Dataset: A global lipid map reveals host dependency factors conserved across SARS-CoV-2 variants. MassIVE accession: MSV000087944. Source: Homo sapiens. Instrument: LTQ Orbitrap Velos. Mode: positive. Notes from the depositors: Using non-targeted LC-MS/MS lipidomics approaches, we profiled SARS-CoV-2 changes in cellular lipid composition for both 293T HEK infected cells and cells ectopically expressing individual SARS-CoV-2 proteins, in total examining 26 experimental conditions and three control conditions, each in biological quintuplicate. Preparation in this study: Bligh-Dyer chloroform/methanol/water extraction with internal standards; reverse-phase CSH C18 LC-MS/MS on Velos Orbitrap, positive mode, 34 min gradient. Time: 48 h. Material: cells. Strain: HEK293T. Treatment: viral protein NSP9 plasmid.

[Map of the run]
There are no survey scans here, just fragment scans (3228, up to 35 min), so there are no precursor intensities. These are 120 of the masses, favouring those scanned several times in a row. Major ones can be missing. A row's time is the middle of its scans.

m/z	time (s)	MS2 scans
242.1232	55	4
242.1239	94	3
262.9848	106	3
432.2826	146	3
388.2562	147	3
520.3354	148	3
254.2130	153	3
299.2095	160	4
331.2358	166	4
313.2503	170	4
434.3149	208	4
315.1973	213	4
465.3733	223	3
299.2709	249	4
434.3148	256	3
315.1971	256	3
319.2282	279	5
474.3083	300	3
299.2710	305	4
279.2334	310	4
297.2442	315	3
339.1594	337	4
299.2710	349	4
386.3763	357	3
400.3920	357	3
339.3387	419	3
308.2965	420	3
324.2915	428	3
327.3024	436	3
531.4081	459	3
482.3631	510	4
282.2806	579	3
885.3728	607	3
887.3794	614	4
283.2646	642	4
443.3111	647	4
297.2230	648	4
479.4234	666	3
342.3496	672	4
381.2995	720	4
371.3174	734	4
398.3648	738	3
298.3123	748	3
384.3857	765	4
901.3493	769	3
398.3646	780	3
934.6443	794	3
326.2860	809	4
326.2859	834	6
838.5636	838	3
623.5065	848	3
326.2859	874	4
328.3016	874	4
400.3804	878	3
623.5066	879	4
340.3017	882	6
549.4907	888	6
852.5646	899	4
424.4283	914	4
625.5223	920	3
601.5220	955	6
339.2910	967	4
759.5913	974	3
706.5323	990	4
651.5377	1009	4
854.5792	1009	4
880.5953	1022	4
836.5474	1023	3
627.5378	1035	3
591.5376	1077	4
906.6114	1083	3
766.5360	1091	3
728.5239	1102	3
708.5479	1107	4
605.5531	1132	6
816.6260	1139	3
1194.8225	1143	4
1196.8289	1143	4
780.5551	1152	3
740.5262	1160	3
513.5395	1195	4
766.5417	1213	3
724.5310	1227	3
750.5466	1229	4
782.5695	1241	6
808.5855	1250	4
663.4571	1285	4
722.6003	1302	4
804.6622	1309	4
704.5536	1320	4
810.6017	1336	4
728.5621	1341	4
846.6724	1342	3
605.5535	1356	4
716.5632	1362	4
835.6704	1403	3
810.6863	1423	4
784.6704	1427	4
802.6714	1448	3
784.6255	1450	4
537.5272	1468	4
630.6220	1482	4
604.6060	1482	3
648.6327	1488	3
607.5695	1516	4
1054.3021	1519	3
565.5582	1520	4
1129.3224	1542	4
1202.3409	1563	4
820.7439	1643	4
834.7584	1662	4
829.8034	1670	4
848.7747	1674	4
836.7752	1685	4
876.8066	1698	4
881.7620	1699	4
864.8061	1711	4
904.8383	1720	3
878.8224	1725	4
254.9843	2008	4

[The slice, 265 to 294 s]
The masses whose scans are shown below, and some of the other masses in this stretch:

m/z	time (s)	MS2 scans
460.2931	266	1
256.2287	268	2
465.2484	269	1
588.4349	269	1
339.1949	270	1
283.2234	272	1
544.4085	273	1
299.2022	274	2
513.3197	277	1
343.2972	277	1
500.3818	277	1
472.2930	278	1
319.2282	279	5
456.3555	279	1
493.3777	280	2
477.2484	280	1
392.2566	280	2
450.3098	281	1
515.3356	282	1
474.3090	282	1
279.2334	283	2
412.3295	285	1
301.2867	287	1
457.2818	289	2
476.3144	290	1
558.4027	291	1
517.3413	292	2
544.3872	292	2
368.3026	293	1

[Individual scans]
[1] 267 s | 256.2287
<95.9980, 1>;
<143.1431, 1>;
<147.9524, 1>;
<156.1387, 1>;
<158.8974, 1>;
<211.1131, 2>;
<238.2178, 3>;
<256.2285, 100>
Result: Composition C15H30NO2+; not identified further. (p = 0.93).
Peak assignments: 256.2285 = C15H30NO2+ precursor | 238.2178 = C15H28NO+ | 156.1387 = C9H18NO+ | 143.1431 = C9H19O+

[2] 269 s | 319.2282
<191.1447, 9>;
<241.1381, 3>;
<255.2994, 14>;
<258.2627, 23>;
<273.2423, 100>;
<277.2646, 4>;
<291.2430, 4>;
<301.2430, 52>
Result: Best ion formula, uncertain: C20H31O3+. A better scan would help confirm this. Much of the strong signal is not assigned to this ion.

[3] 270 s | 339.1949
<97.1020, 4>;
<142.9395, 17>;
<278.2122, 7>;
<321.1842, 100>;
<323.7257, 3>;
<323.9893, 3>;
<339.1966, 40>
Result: Likely formula C20H28O3 ([M+Na]+, ion C20H28NaO3+). (p = 0.78). Class: Prenol lipids.
Peak assignments: 339.1966 = C20H28NaO3+ precursor | 321.1842 = C20H26NaO2+
Structure candidates for C20H28O3 [M+Na]+, most likely first: 0.39 CC(C)(O)c1ccc2c(c1)CCC1C(C)(C(=O)O)CCCC21C | 0.05 CC(C)c1ccc2c(c1)C(O)CC1C(C)(C(=O)O)CCCC21C | 0.56 not listed

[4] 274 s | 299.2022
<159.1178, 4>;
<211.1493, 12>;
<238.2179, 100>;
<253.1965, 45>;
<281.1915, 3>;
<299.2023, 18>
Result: Composition C20H27O2+; not identified further. Much of the strong signal is not assigned to this ion.

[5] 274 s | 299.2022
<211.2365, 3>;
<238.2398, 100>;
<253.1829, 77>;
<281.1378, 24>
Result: Composition C20H27O2+; not identified further. A better scan would help confirm this. Much of the strong signal is not assigned to this ion.

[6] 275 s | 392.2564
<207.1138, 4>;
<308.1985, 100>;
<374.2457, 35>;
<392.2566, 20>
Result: Likely formula C21H33N3O4 ([M+H]+, ion C21H34N3O4+). (p = 0.99). Class: Benzene and substituted derivatives.
Peak assignments: 392.2566 = C21H34N3O4+ precursor | 374.2457 = C21H32N3O3+ | 308.1985 = C16H26N3O3+ | 207.1138 = C11H15N2O2+
Structure candidates for C21H33N3O4 [M+H]+, most likely first: 0.04 CC(C)(C)C(=O)Nc1cc(NC(=O)C(C)(C)C)c(O)c(NC(=O)C(C)(C)C)c1 (in silico) | 0.04 CC(C)CC(=O)Nc1cc(NC(=O)CC(C)C)c(O)c(NC(=O)CC(C)C)c1 (in silico) | 0.03 CCCCC(=O)Nc1cc(NC(=O)CCCC)c(O)c(NC(=O)CCCC)c1 (in silico) | 0.89 not listed

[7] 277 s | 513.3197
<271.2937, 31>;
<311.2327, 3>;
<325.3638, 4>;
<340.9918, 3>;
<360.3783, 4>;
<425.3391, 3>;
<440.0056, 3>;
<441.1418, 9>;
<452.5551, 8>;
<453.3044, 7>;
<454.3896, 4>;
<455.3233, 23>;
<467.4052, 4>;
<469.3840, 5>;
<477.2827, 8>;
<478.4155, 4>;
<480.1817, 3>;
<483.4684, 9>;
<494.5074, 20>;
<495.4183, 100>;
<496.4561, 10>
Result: Composition C26H45N2O8+; not identified further. This ion alone may not settle the call. Much of the strong signal is not assigned to this ion.

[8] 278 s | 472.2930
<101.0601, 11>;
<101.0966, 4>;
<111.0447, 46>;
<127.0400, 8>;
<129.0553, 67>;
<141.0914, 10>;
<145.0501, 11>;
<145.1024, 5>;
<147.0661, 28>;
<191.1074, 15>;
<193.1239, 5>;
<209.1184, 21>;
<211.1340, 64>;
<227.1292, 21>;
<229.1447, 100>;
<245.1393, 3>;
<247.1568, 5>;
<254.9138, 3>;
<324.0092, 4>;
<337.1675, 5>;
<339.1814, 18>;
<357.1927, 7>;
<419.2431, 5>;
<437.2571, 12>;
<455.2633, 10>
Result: Likely formula C24H38O8 ([M+NH4]+, ion C24H42NO8+). (p = 0.97).
Peak assignments: 437.2571 = C24H37O7+ | 357.1927 = C18H29O7+ | 339.1814 = C18H27O6+ | 229.1447 = C12H21O4+ | 227.1292 = C12H19O4+ | 211.1340 = C12H19O3+ | 209.1184 = C12H17O3+ | 193.1239 = C12H17O2+ | 191.1074 = C12H15O2+ | 147.0661 = C6H11O4+ | 145.1024 = C11H13+ | 145.0501 = C6H9O4+ | 141.0914 = C8H13O2+ | 129.0553 = C6H9O3+ | 127.0400 = C6H7O3+ | 111.0447 = C6H7O2+ | 101.0966 = C6H13O+ | 101.0601 = C5H9O2+

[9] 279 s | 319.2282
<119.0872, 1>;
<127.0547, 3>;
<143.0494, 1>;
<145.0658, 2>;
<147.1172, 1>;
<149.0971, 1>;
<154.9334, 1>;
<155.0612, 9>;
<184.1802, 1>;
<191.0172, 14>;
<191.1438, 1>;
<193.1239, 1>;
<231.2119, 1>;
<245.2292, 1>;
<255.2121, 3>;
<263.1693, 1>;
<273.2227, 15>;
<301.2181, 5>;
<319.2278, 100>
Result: Likely formula C20H30O3 ([M+H]+, ion C20H31O3+). (p = 0.95). Class: Prenol lipids.
Peak assignments: 319.2278 = C20H31O3+ precursor | 301.2181 = C20H29O2+ | 273.2227 = C19H29O+ | 255.2121 = C19H27+ | 231.2119 = C17H27+ | 193.1239 = C12H17O2+ | 191.1438 = C13H19O+ | 149.0971 = C10H13O+ | 147.1172 = C11H15+ | 145.0658 = C10H9O+ | 143.0494 = C10H7O+ | 127.0547 = C10H7+
Structure candidates for C20H30O3 [M+H]+, most likely first: 0.47 Isosteviol, CC12CCC3C(CCC4C(C)(C(=O)O)CCCC34C)(CC1=O)C2 | 0.09 CC(C)C1=CC2=C(O)CC3C(C)(C(=O)O)CCCC3(C)C2CC1 | 0.09 Steviol, C=C1CC23CCC4C(C)(C(=O)O)CCCC4(C)C2CCC1(O)C3 | 0.35 not listed

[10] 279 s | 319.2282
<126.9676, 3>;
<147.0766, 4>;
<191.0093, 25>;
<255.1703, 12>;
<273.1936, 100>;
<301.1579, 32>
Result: Composition C20H31O3+; not identified further. A better scan would help confirm this. Much of the strong signal is not assigned to this ion.

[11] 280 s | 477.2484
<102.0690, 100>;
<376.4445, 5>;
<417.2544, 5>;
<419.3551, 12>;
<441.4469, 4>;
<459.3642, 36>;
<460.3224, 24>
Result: Comes out with scan 8, and the two masses fit one molecule, C24H38O8, as [M+NH4]+ there and [M+Na]+ here. That would make the ion C24H38NaO8+.

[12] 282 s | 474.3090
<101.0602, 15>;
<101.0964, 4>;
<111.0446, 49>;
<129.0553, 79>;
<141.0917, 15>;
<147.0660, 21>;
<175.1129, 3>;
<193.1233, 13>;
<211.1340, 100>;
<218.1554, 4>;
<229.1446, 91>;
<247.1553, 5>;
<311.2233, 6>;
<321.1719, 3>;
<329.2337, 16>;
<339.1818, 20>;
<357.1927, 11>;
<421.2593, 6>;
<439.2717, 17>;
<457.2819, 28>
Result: Composition C24H44NO8+; not identified further. (p = 0.97).
Peak assignments: 457.2819 = C24H41O8+ | 439.2717 = C24H39O7+ | 421.2593 = C24H37O6+ | 357.1927 = C18H29O7+ | 329.2337 = C18H33O5+ | 311.2233 = C18H31O4+ | 247.1553 = C12H23O5+ | 229.1446 = C12H21O4+ | 211.1340 = C12H19O3+ | 193.1233 = C12H17O2+ | 147.0660 = C6H11O4+ | 141.0917 = C8H13O2+ | 129.0553 = C6H9O3+ | 111.0446 = C6H7O2+ | 101.0964 = C6H13O+ | 101.0602 = C5H9O2+

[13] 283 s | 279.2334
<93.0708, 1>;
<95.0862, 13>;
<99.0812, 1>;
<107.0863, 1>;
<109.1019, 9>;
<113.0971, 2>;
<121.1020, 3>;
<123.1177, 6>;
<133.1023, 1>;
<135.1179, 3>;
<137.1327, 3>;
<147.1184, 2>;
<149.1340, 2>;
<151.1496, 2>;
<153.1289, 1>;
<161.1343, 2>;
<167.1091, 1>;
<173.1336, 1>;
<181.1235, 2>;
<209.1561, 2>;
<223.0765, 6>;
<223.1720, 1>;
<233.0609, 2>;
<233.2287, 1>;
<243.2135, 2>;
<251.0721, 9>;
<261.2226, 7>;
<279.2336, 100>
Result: Composition C18H31O2+; not identified further. (p = 1.00).
Peak assignments: 279.2336 = C18H31O2+ precursor | 261.2226 = C18H29O+ | 233.2287 = C17H29+ | 181.1235 = C11H17O2+ | 161.1343 = C12H17+ | 153.1289 = C10H17O+ | 151.1496 = C11H19+ | 149.1340 = C11H17+ | 147.1184 = C11H15+ | 137.1327 = C10H17+ | 135.1179 = C10H15+ | 133.1023 = C10H13+ | 123.1177 = C9H15+ | 121.1020 = C9H13+ | 113.0971 = C7H13O+ | 109.1019 = C8H13+ | 107.0863 = C8H11+ | 99.0812 = C6H11O+ | 95.0862 = C7H11+ | 93.0708 = C7H9+

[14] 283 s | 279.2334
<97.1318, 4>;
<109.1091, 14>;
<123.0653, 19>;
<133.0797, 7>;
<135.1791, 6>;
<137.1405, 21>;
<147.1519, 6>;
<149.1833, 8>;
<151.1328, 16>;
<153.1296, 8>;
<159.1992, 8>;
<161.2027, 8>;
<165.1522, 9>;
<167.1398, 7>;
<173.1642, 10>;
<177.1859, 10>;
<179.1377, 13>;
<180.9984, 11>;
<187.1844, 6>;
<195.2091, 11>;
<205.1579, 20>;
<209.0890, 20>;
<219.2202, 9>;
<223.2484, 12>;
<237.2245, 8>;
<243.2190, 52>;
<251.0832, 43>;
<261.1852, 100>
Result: Best ion formula, uncertain: C18H31O2+. Much of the strong signal is not assigned to this ion.

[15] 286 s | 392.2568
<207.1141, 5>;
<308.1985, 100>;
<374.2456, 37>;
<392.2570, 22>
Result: Likely formula C21H33N3O4 ([M+H]+, ion C21H34N3O4+). (p = 0.99). Class: Benzene and substituted derivatives.
Peak assignments: 392.2570 = C21H34N3O4+ precursor | 374.2456 = C21H32N3O3+ | 308.1985 = C16H26N3O3+ | 207.1141 = C11H15N2O2+
Structure candidates for C21H33N3O4 [M+H]+, most likely first: 0.04 CC(C)(C)C(=O)Nc1cc(NC(=O)C(C)(C)C)c(O)c(NC(=O)C(C)(C)C)c1 (in silico) | 0.04 CC(C)CC(=O)Nc1cc(NC(=O)CC(C)C)c(O)c(NC(=O)CC(C)C)c1 (in silico) | 0.03 CCCCC(=O)Nc1cc(NC(=O)CCCC)c(O)c(NC(=O)CCCC)c1 (in silico) | 0.89 not listed

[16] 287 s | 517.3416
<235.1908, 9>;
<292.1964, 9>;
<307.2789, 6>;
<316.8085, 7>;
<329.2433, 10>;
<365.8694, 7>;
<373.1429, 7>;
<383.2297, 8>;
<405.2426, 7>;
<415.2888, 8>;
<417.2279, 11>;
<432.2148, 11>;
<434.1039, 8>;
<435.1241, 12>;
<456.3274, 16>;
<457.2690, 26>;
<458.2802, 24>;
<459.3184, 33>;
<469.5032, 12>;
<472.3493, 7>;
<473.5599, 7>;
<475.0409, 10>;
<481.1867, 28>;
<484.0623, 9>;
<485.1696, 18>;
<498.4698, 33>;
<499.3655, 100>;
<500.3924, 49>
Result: Best ion formula, uncertain: C28H45N4O5+. A better scan would help confirm this. Much of the strong signal is not assigned to this ion.

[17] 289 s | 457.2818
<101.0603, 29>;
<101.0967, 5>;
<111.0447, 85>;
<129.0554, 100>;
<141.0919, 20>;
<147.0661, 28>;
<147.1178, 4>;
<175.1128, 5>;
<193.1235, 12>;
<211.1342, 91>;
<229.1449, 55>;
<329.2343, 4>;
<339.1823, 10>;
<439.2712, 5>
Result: Best ion formula, uncertain: C24H41O8+. (p = 0.82).
Peak assignments: 439.2712 = C24H39O7+ | 339.1823 = C18H27O6+ | 229.1449 = C12H21O4+ | 211.1342 = C12H19O3+ | 193.1235 = C12H17O2+ | 175.1128 = C12H15O+ | 147.1178 = C11H15+ | 147.0661 = C6H11O4+ | 141.0919 = C8H13O2+ | 129.0554 = C6H9O3+ | 111.0447 = C6H7O2+ | 101.0967 = C6H13O+ | 101.0603 = C5H9O2+

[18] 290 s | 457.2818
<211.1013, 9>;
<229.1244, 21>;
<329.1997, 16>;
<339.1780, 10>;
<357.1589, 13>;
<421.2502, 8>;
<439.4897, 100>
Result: Best ion formula, uncertain: C24H41O8+. A better scan would help confirm this. Much of the strong signal is not assigned to this ion.

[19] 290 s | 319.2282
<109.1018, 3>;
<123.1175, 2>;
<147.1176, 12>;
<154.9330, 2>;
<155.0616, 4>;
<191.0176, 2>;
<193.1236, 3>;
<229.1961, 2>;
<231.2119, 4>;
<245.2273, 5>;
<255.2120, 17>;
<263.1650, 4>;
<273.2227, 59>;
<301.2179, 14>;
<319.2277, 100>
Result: Likely formula C20H30O3 ([M+H]+, ion C20H31O3+). (p = 0.71).
Peak assignments: 319.2277 = C20H31O3+ precursor | 301.2179 = C20H29O2+ | 273.2227 = C19H29O+ | 263.1650 = C16H23O3+ | 255.2120 = C19H27+ | 245.2273 = C18H29+ | 231.2119 = C17H27+ | 193.1236 = C12H17O2+ | 147.1176 = C11H15+ | 109.1018 = C8H13+
Structure candidates for C20H30O3 [M+H]+, most likely first: 0.09 Isosteviol, CC12CCC3C(CCC4C(C)(C(=O)O)CCCC34C)(CC1=O)C2 | 0.08 CC12CCC3C(CCC4C(C)(C(=O)O)CCCC43C)(C1)C(=O)C2 | 0.05 Steviol, C=C1CC23CCC4C(C)(C(=O)O)CCCC4(C)C2CCC1(O)C3 | 0.78 not listed

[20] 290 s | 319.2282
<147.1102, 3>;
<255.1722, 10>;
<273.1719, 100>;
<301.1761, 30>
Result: Composition C20H31O3+; not identified further. A better scan would help confirm this. Much of the strong signal is not assigned to this ion.

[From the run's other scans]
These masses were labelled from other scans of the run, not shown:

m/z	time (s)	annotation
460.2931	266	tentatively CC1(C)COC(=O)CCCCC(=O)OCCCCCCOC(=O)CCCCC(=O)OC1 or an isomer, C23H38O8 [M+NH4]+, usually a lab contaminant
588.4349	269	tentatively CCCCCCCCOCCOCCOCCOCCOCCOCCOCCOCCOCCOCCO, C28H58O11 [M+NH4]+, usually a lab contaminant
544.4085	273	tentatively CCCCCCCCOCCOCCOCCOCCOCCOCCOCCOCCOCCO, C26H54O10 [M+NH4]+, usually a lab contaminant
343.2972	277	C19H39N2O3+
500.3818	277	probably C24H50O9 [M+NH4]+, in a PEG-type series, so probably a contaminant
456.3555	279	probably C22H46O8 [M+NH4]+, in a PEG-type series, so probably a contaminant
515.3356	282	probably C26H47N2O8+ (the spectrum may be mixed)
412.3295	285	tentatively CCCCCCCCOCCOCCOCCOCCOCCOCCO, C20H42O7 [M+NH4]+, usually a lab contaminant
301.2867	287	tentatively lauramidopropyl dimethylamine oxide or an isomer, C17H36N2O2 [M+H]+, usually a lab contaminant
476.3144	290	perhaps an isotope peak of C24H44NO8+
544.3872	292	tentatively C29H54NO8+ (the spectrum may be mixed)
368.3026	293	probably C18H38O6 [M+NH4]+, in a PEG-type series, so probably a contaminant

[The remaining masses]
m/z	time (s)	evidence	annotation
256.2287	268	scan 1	C15H30NO2+
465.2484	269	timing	probably [M+Na]+ of the molecule that gives 460.2931 (C23H38O8), usually a lab contaminant
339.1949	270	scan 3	probably C20H28O3 [M+Na]+
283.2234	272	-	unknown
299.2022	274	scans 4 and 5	probably C20H27O2+ (the spectrum may be mixed)
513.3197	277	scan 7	probably C26H45N2O8+ (the spectrum may be mixed)
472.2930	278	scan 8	probably C24H38O8 [M+NH4]+
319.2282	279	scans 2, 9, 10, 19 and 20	probably C20H30O3 [M+H]+
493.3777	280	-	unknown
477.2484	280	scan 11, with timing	probably [M+Na]+ of the molecule that gives 472.2930 (C24H38O8)
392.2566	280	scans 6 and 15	probably C21H33N3O4 [M+H]+
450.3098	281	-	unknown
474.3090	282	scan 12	C24H44NO8+
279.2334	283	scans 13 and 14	C18H31O2+
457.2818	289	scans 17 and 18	tentatively C24H41O8+
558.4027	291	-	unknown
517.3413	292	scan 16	tentatively C28H45N4O5+ (the spectrum may be mixed)

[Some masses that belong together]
- At 266 s, 2 masses probably come from one molecule, tentatively CC1(C)COC(=O)CCCCC(=O)OCCCCCCOC(=O)CCCCC(=O)OC1 or an isomer (C23H38O8), usually a lab contaminant: 460.2931 [M+NH4]+ and 465.2484 [M+Na]+.
- At 278 s, 2 masses probably come from one molecule, C24H38O8: 472.2930 [M+NH4]+ and 477.2484 [M+Na]+.